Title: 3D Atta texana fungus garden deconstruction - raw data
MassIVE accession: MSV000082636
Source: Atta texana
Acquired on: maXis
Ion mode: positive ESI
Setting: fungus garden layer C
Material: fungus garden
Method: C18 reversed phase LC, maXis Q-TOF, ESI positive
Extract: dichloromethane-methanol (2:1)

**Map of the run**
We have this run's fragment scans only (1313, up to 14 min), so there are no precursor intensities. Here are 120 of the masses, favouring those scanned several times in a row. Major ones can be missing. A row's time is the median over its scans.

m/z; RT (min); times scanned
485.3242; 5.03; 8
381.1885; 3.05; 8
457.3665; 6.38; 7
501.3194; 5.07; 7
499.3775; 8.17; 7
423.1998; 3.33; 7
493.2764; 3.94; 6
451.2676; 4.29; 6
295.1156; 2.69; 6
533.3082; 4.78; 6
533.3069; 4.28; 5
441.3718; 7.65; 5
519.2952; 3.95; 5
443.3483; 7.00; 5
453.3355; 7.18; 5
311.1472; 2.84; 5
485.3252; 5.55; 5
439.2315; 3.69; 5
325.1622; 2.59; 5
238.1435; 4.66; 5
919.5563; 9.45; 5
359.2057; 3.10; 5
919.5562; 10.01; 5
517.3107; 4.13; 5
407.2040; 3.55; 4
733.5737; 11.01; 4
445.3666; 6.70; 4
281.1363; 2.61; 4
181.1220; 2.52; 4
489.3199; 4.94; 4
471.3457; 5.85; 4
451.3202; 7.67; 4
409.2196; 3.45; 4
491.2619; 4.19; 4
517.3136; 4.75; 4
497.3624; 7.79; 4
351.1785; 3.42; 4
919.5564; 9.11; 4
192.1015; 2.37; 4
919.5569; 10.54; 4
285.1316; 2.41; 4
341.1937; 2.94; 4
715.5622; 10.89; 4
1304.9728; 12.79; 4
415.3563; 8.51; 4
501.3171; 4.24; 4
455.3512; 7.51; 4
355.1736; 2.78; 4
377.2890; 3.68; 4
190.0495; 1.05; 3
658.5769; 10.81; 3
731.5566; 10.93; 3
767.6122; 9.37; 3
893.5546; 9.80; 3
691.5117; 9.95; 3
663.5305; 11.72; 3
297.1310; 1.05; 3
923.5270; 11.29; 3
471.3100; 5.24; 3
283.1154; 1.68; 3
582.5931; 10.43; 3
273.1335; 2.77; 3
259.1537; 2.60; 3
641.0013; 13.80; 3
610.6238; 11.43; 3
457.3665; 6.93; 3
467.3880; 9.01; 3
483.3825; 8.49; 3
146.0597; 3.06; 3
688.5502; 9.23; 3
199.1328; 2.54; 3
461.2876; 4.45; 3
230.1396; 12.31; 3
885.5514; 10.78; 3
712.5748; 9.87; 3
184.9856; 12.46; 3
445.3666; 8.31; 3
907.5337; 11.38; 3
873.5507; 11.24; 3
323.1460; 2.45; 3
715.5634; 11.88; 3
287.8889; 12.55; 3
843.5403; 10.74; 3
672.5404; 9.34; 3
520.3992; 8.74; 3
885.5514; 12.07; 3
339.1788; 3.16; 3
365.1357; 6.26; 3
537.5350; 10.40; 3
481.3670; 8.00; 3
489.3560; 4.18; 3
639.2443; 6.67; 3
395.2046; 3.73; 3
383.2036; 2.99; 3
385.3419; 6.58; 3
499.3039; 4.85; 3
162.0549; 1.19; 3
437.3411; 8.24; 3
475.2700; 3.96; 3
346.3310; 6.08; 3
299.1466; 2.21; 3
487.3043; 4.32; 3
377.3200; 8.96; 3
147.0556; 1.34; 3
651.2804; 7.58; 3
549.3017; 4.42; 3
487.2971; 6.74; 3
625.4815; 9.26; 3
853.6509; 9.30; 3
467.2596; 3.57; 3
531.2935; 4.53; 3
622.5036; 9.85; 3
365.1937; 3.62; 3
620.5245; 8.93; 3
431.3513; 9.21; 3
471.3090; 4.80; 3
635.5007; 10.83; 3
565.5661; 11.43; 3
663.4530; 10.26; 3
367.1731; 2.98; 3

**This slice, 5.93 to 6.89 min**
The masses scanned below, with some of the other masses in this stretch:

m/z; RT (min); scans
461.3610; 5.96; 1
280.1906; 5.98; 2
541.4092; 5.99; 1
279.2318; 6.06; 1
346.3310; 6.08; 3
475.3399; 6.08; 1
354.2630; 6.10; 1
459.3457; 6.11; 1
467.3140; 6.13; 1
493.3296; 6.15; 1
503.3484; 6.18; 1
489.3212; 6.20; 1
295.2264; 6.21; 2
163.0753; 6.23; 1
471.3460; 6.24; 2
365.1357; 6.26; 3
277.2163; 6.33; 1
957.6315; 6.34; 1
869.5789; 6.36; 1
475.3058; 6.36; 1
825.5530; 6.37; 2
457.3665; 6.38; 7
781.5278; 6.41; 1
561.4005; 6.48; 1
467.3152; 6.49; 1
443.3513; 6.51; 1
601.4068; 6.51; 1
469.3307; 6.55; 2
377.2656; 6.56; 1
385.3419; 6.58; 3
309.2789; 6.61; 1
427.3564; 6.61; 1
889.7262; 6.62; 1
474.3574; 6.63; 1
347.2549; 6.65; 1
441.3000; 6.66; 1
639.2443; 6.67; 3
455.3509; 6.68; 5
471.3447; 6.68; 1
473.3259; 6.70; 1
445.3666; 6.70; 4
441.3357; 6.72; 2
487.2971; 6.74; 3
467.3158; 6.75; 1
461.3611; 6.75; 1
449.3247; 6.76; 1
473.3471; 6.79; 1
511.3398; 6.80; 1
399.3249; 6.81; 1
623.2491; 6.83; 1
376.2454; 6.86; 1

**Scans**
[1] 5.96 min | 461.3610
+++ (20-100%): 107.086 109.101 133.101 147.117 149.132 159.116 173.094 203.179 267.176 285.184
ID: Ion formula probably C29H49O4+. (p = 0.83).
Peaks:
  107.086 C8H11+
  109.101 C8H13+
  149.132 C11H17+
  159.116 C12H15+
  203.179 C15H23+

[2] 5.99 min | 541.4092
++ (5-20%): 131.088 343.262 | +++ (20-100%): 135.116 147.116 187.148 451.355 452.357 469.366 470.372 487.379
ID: Composition C31H57O7+; not identified further. A better scan would help confirm this. (p = 0.91).
Peaks:
  135.116 C10H15+
  187.148 C14H19+
  451.355 C31H47O2+
  469.366 C31H49O3+
  487.379 C31H51O4+ (3 H2O lost)

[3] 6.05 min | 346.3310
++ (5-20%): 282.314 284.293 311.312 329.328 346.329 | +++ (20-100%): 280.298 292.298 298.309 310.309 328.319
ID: Ion C20H44NO3+, likely [M+H]+ of C20H43NO3; structure open. (p = 0.98).
Peaks:
  280.298 C19H38N+
  282.314 C19H40N+ (CH2O2 + H2O lost)
  284.293 C18H38NO+ (C2H6O2 lost)
  298.309 C19H40NO+ (CH4O2 lost)
  310.309 C20H40NO+ (2 H2O lost)
  328.319 C20H42NO2+ (H2O lost)
  346.329 C20H44NO3+ (precursor)

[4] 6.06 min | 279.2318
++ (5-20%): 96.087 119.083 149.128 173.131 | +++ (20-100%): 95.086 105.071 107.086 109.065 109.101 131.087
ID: Composition C18H31O2+; not identified further. A better scan would help confirm this. (p = 0.95).
Peaks:
  95.086 C7H11+
  105.071 C8H9+
  107.086 C8H11+
  109.065 C7H9O+
  109.101 C8H13+

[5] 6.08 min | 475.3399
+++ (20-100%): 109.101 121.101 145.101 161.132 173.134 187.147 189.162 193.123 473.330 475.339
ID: Composition C29H47O5+; not identified further.

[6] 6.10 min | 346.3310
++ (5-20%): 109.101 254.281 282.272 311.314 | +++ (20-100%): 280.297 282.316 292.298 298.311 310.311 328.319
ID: Ion C20H44NO3+, likely [M+H]+ of C20H43NO3; structure open. (p = 0.95).
Peaks:
  109.101 C8H13+
  282.316 C19H40N+ (CH2O2 + H2O lost)
  292.298 C20H38N+ (3 H2O lost)
  298.311 C19H40NO+ (CH4O2 lost)
  310.311 C20H40NO+ (2 H2O lost)
  328.319 C20H42NO2+ (H2O lost)

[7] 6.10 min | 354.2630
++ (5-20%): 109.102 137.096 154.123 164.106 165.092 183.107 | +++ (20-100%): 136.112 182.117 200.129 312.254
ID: Composition C20H36NO4+; not identified further. (p = 1.00).
Peaks:
  109.102 C8H13+
  136.112 C9H14N+
  137.096 C9H13O+
  154.123 C9H16NO+
  182.117 C10H16NO2+
  200.129 C10H18NO3+
  312.254 C18H34NO3+ (C2H2O lost)

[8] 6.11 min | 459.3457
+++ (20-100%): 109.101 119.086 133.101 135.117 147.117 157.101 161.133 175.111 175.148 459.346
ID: Composition C29H47O4+; not identified further. (p = 0.98).
Peaks:
  109.101 C8H13+
  119.086 C9H11+
  135.117 C10H15+
  157.101 C12H13+
  161.133 C12H17+
  175.148 C13H19+
  459.346 C29H47O4+ (precursor)

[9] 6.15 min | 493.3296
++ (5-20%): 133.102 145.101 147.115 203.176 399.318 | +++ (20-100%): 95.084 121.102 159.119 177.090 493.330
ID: Ion formula probably C30H46NaO4+. Another ion of the same compound would help confirm this.

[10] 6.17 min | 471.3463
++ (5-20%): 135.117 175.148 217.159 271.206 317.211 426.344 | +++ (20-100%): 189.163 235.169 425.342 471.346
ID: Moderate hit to enoxolone, CC1(C(=O)O)CCC2(C)CCC3(C)C(=CC(=O)C4C5(C)CCC(O)C(C)(C)C5CCC43C)C2C1; C30H46O4 as [M+H]+. The formula is firmer than the structure. Ambiguous: CC1(C(=O)O)CCC2(C)CCC3(C)C(=C2C1)CC(=O)C1C2(C)CCC(O)C(C)(C)C2CCC13C fits too. Class: Lipids and lipid-like molecules / Prenol lipids.
Peaks:
  135.117 C10H15+
  175.148 C13H19+
  189.163 C14H21+
  217.159 C15H21O+
  235.169 C15H23O2+
  271.206 C19H27O+
  317.211 C20H29O3+
  425.342 C29H45O2+ (CH2O2 lost)
  471.346 C30H47O4+ (precursor)

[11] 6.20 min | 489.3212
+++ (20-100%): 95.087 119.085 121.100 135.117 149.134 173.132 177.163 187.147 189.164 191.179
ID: Composition C29H45O6+; not identified further. (p = 0.95).
Peaks:
  119.085 C9H11+
  135.117 C10H15+
  177.163 C13H21+
  189.164 C14H21+
  191.179 C14H23+

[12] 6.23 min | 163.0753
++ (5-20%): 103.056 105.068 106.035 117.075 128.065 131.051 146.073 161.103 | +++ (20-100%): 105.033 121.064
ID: Ion C10H11O2+, likely [M+H]+ of C10H10O2; structure open. A better scan would help confirm this. (p = 0.83).
Chance of each structure for C10H10O2 [M+H]+:
  0.31 Benzoylacetone, CC(=O)CC(=O)c1ccccc1
  0.15 CCC=Cc1ccc2ooc2c1
  0.04 1-(7-methoxycyclohepta-1,3,4,6-tetraen-1-yl)ethanone, COC1=CC=C=CC=C1C(C)=O
  0.50 none of these
Peaks:
  105.033 C7H5O+ (C3H6O lost)
  121.064 C8H9O+ (C2H2O lost)
  146.073 C10H10O+•

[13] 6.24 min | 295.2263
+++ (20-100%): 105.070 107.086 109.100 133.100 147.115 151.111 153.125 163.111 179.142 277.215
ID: Composition C18H31O3+; not identified further. (p = 1.00).
Peaks:
  105.070 C8H9+
  107.086 C8H11+
  109.100 C8H13+
  151.111 C10H15O+
  163.111 C11H15O+
  179.142 C12H19O+
  277.215 C18H29O2+ (H2O lost)

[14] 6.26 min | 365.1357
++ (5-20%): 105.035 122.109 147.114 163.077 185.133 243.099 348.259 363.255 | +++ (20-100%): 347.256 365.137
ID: Ion formula probably C20H22NaO5+.

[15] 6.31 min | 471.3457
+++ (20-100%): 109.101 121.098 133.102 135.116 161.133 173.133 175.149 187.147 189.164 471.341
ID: By mass alone: 161.133 C12H17+, 135.116 C10H15+, 109.101 C8H13+. No formula scored well. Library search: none.

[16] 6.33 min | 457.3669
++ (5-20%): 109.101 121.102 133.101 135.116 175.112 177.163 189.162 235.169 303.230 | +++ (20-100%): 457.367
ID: Composition C30H49O3+; not identified further. (p = 1.00). Class: Prenol lipids.
Peaks:
  109.101 C8H13+
  135.116 C10H15+
  175.112 C12H15O+
  177.163 C13H21+
  235.169 C15H23O2+
  303.230 C20H31O2+
  457.367 C30H49O3+ (precursor)

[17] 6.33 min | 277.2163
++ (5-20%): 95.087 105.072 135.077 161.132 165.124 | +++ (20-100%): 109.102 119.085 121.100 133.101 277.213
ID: By mass alone: 161.132 C12H17+, 119.085 C9H11+. No formula scored well. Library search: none.

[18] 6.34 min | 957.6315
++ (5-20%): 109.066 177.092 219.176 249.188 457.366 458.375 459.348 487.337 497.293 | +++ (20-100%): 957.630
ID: By mass alone: 109.066 C7H9O+. No formula scored well. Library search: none.

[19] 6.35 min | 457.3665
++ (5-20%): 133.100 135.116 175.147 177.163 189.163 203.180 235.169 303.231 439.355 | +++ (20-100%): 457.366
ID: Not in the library, but it fragments like Soyaspongenol C (CC1(C)C=CC2(C)CCC3(C)C(=CCC4C5(C)CCC(O)C(C)(CO)C5CCC43C)C2C1) offset by +15.9949 = +O. (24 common, 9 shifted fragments) So [M+H]+ of C30H48O3. Treat the relationship as a lead only.
Peaks:
  135.116 C10H15+
  175.147 C13H19+
  189.163 C14H21+
  203.180 C15H23+
  235.169 C15H23O2+
  439.355 C30H47O2+ (H2O lost)
  457.366 C30H49O3+ (precursor)

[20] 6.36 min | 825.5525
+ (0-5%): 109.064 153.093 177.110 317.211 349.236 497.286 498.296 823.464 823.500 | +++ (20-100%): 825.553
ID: Ion formula probably C40H82NaO15+. Another ion of the same compound would help confirm this.

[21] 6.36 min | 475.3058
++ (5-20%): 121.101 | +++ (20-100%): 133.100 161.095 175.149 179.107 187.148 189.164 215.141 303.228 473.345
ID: Ion formula probably C28H43O6+. A better scan would help confirm this. (p = 0.82).
Chance of each structure for C28H42O6 [M+H]+:
  0.33 Ambruticin, CCC1OC(C(C)=CC(C)C=CC2C(C)C2C=CC2OC(CC(=O)O)CC(O)C2O)CC=C1C
  0.67 none of these
Peaks:
  161.095 C11H13O+
  175.149 C13H19+
  179.107 C11H15O2+
  187.148 C14H19+
  189.164 C14H21+

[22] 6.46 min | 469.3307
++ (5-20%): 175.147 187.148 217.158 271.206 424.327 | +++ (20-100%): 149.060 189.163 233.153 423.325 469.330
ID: Composition C30H45O4+; not identified further. (p = 1.00). Class: Prenol lipids.
Peaks:
  149.060 C9H9O2+
  187.148 C14H19+
  189.163 C14H21+
  217.158 C15H21O+
  233.153 C15H21O2+
  271.206 C19H27O+
  423.325 C29H43O2+ (CH2O2 lost)
  469.330 C30H45O4+ (precursor)

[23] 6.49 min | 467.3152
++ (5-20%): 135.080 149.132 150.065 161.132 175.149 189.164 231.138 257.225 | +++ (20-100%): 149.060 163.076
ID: Composition C30H43O4+; not identified further. (p = 0.99).
Peaks:
  135.080 C9H11O+
  149.060 C9H9O2+
  149.132 C11H17+
  161.132 C12H17+
  163.076 C10H11O2+
  175.149 C13H19+
  189.164 C14H21+
  231.138 C15H19O2+
  257.225 C19H29+

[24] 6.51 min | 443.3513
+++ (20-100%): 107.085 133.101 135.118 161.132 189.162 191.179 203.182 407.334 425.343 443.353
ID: Ion formula probably C29H47O3+. A better scan would help confirm this. (p = 0.73).
Peaks:
  107.085 C8H11+
  135.118 C10H15+
  161.132 C12H17+
  191.179 C14H23+
  425.343 C29H45O2+ (H2O lost)
  443.353 C29H47O3+ (precursor)

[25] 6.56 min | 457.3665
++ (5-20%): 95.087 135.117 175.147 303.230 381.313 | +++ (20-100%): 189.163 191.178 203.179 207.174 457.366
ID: Composition C30H49O3+; not identified further. (p = 1.00).
Peaks:
  135.117 C10H15+
  175.147 C13H19+
  189.163 C14H21+
  191.178 C14H23+
  203.179 C15H23+
  207.174 C14H23O+
  381.313 C27H41O+ (C3H8O2 lost)
  457.366 C30H49O3+ (precursor)

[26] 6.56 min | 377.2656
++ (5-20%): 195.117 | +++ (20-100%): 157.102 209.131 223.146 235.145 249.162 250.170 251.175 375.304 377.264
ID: No formula scored well. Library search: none.

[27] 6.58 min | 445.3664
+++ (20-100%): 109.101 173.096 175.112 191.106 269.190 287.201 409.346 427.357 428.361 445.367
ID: Composition C29H49O3+; not identified further. (p = 1.00). Class: Steroids and steroid derivatives.
Peaks:
  109.101 C8H13+
  173.096 C12H13O+
  175.112 C12H15O+
  191.106 C12H15O2+
  287.201 C19H27O2+
  409.346 C29H45O+ (2 H2O lost)
  427.357 C29H47O2+ (H2O lost)
  445.367 C29H49O3+ (precursor)

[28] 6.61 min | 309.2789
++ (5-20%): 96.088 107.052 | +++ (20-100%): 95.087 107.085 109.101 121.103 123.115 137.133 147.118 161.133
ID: Composition C20H37O2+; not identified further.

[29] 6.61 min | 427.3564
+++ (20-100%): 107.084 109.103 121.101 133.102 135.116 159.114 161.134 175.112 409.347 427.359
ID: Composition C29H47O2+; not identified further. (p = 0.99).
Peaks:
  135.116 C10H15+
  175.112 C12H15O+
  409.347 C29H45O+ (H2O lost)
  427.359 C29H47O2+ (precursor)

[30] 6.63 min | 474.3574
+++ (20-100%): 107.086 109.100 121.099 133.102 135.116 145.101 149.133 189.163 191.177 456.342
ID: Composition C29H48NO4+; not identified further. (p = 0.99).
Peaks:
  107.086 C8H11+
  135.116 C10H15+
  189.163 C14H21+

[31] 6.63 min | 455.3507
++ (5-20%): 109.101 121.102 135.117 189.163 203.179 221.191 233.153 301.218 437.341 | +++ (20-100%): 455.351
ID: Ion C30H47O3+, likely [M+H]+ of C30H46O3; structure open. (p = 0.91). Class: Prenol lipids.
Peaks:
  109.101 C8H13+
  135.117 C10H15+
  189.163 C14H21+
  203.179 C15H23+
  221.191 C15H25O+
  233.153 C15H21O2+
  437.341 C30H45O2+ (H2O lost)
  455.351 C30H47O3+ (precursor)

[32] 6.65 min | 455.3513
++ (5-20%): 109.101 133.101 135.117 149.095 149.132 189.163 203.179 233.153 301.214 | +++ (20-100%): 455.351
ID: Ion C30H47O3+, likely [M+H]+ of C30H46O3; structure open. (p = 0.92). Class: Prenol lipids.
Peaks:
  109.101 C8H13+
  135.117 C10H15+
  149.095 C10H13O+
  149.132 C11H17+
  189.163 C14H21+
  203.179 C15H23+
  233.153 C15H21O2+
  301.214 C20H29O2+
  455.351 C30H47O3+ (precursor)

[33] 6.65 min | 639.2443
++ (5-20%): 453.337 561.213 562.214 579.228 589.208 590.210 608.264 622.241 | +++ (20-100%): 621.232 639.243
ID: Ion C35H35N4O8+, likely [M+H]+ of C35H34N4O8; structure open. (p = 0.94). Class: Tetrapyrroles and derivatives.
Peaks:
  561.213 C33H29N4O5+ (C2H6O3 lost)
  589.208 C34H29N4O6+
  621.232 C35H33N4O7+ (H2O lost)
  622.241 C35H34N4O7+•
  639.243 C35H35N4O8+ (precursor)

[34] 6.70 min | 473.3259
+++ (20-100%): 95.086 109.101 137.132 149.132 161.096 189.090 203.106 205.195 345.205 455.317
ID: Ion formula probably C29H45O5+. (p = 0.65).
Peaks:
  95.086 C7H11+
  109.101 C8H13+
  137.132 C10H17+
  149.132 C11H17+
  161.096 C11H13O+
  189.090 C12H13O2+
  203.106 C13H15O2+
  205.195 C15H25+
  345.205 C21H29O4+
  455.317 C29H43O4+ (H2O lost)

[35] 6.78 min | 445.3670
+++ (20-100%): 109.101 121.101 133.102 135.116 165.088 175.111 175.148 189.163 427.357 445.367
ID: Ion C29H49O3+, likely [M+H]+ of C29H48O3; structure open. (p = 0.84).
Peaks:
  109.101 C8H13+
  135.116 C10H15+
  175.111 C12H15O+
  175.148 C13H19+
  189.163 C14H21+
  427.357 C29H47O2+ (H2O lost)
  445.367 C29H49O3+ (precursor)

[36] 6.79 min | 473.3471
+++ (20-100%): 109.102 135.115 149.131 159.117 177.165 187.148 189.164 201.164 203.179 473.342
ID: By mass alone: 159.117 C12H15+, 109.102 C8H13+. No formula scored well. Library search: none.

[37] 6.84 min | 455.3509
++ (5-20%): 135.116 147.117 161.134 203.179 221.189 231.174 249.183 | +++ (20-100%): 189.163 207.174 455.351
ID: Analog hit: Oleanolic acid | CC1(C)CCC2(C(=O)O)CCC3(C)C(=CCC4C5(C)CCC(O)C(C)(C)C5CCC43C)C2C1 | [M+H-H2O]+ | delta +15.9949 | +O. 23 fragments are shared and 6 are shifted. That gives C30H47O3+. The formula is firmer than the structure.
Peaks:
  189.163 C14H21+
  203.179 C15H23+
  207.174 C14H23O+
  221.189 C15H25O+
  231.174 C16H23O+
  249.183 C16H25O2+
  455.351 C30H47O3+ (precursor)

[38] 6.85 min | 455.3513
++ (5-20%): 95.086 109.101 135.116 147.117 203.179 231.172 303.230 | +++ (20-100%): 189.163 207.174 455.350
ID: Level 3: related to the [M+H-H2O]+ ion of Oleanolic acid, CC1(C)CCC2(C(=O)O)CCC3(C)C(=CCC4C5(C)CCC(O)C(C)(C)C5CCC43C)C2C1, with +O (+15.9949 Da). 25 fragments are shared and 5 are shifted. That gives C30H47O3+. The link is tentative.
Peaks:
  95.086 C7H11+
  109.101 C8H13+
  135.116 C10H15+
  189.163 C14H21+
  203.179 C15H23+
  207.174 C14H23O+
  455.350 C30H47O3+ (precursor)

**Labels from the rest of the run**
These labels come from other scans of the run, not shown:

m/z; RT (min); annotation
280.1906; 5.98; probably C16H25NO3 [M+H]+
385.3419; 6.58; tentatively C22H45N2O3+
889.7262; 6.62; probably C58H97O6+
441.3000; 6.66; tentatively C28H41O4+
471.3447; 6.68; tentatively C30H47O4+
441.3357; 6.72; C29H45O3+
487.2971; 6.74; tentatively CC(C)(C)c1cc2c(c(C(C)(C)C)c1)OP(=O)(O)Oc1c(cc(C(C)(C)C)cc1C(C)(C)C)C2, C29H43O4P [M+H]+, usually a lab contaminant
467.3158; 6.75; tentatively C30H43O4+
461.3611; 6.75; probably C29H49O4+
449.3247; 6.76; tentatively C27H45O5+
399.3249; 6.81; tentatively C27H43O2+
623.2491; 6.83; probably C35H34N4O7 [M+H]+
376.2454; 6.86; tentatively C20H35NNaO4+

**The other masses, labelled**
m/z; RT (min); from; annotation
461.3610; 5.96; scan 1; tentatively C29H49O4+
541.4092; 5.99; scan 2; probably C31H57O7+
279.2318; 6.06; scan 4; probably C18H31O2+
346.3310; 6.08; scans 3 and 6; probably C20H43NO3 [M+H]+
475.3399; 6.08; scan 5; probably C29H47O5+
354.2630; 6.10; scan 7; C20H36NO4+
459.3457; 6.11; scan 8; C29H47O4+
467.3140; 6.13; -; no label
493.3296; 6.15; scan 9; tentatively C30H46NaO4+
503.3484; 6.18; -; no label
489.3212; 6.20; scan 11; C29H45O6+
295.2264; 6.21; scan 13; C18H31O3+
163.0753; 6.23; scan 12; probably C10H10O2 [M+H]+
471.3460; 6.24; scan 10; tentatively enoxolone or an isomer, C30H46O4 [M+H]+
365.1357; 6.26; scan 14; tentatively C20H22NaO5+
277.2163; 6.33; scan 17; no label
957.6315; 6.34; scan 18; no label
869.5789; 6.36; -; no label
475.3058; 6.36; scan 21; tentatively C28H43O6+
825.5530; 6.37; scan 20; tentatively C40H82NaO15+
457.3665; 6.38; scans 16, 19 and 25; probably C30H48O3 [M+H]+
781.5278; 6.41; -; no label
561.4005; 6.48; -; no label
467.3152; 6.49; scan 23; C30H43O4+
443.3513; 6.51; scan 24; tentatively C29H47O3+
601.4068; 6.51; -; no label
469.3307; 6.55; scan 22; C30H45O4+
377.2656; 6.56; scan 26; no label
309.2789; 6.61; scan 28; probably C20H37O2+
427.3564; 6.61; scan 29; C29H47O2+
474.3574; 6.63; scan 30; C29H48NO4+
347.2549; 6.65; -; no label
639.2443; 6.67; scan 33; probably C35H34N4O8 [M+H]+
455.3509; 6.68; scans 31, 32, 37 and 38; probably C30H46O3 [M+H]+
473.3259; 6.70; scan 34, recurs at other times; tentatively C29H45O5+ (perhaps background, or a peak's tail)
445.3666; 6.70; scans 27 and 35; probably C29H48O3 [M+H]+
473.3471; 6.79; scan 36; no label
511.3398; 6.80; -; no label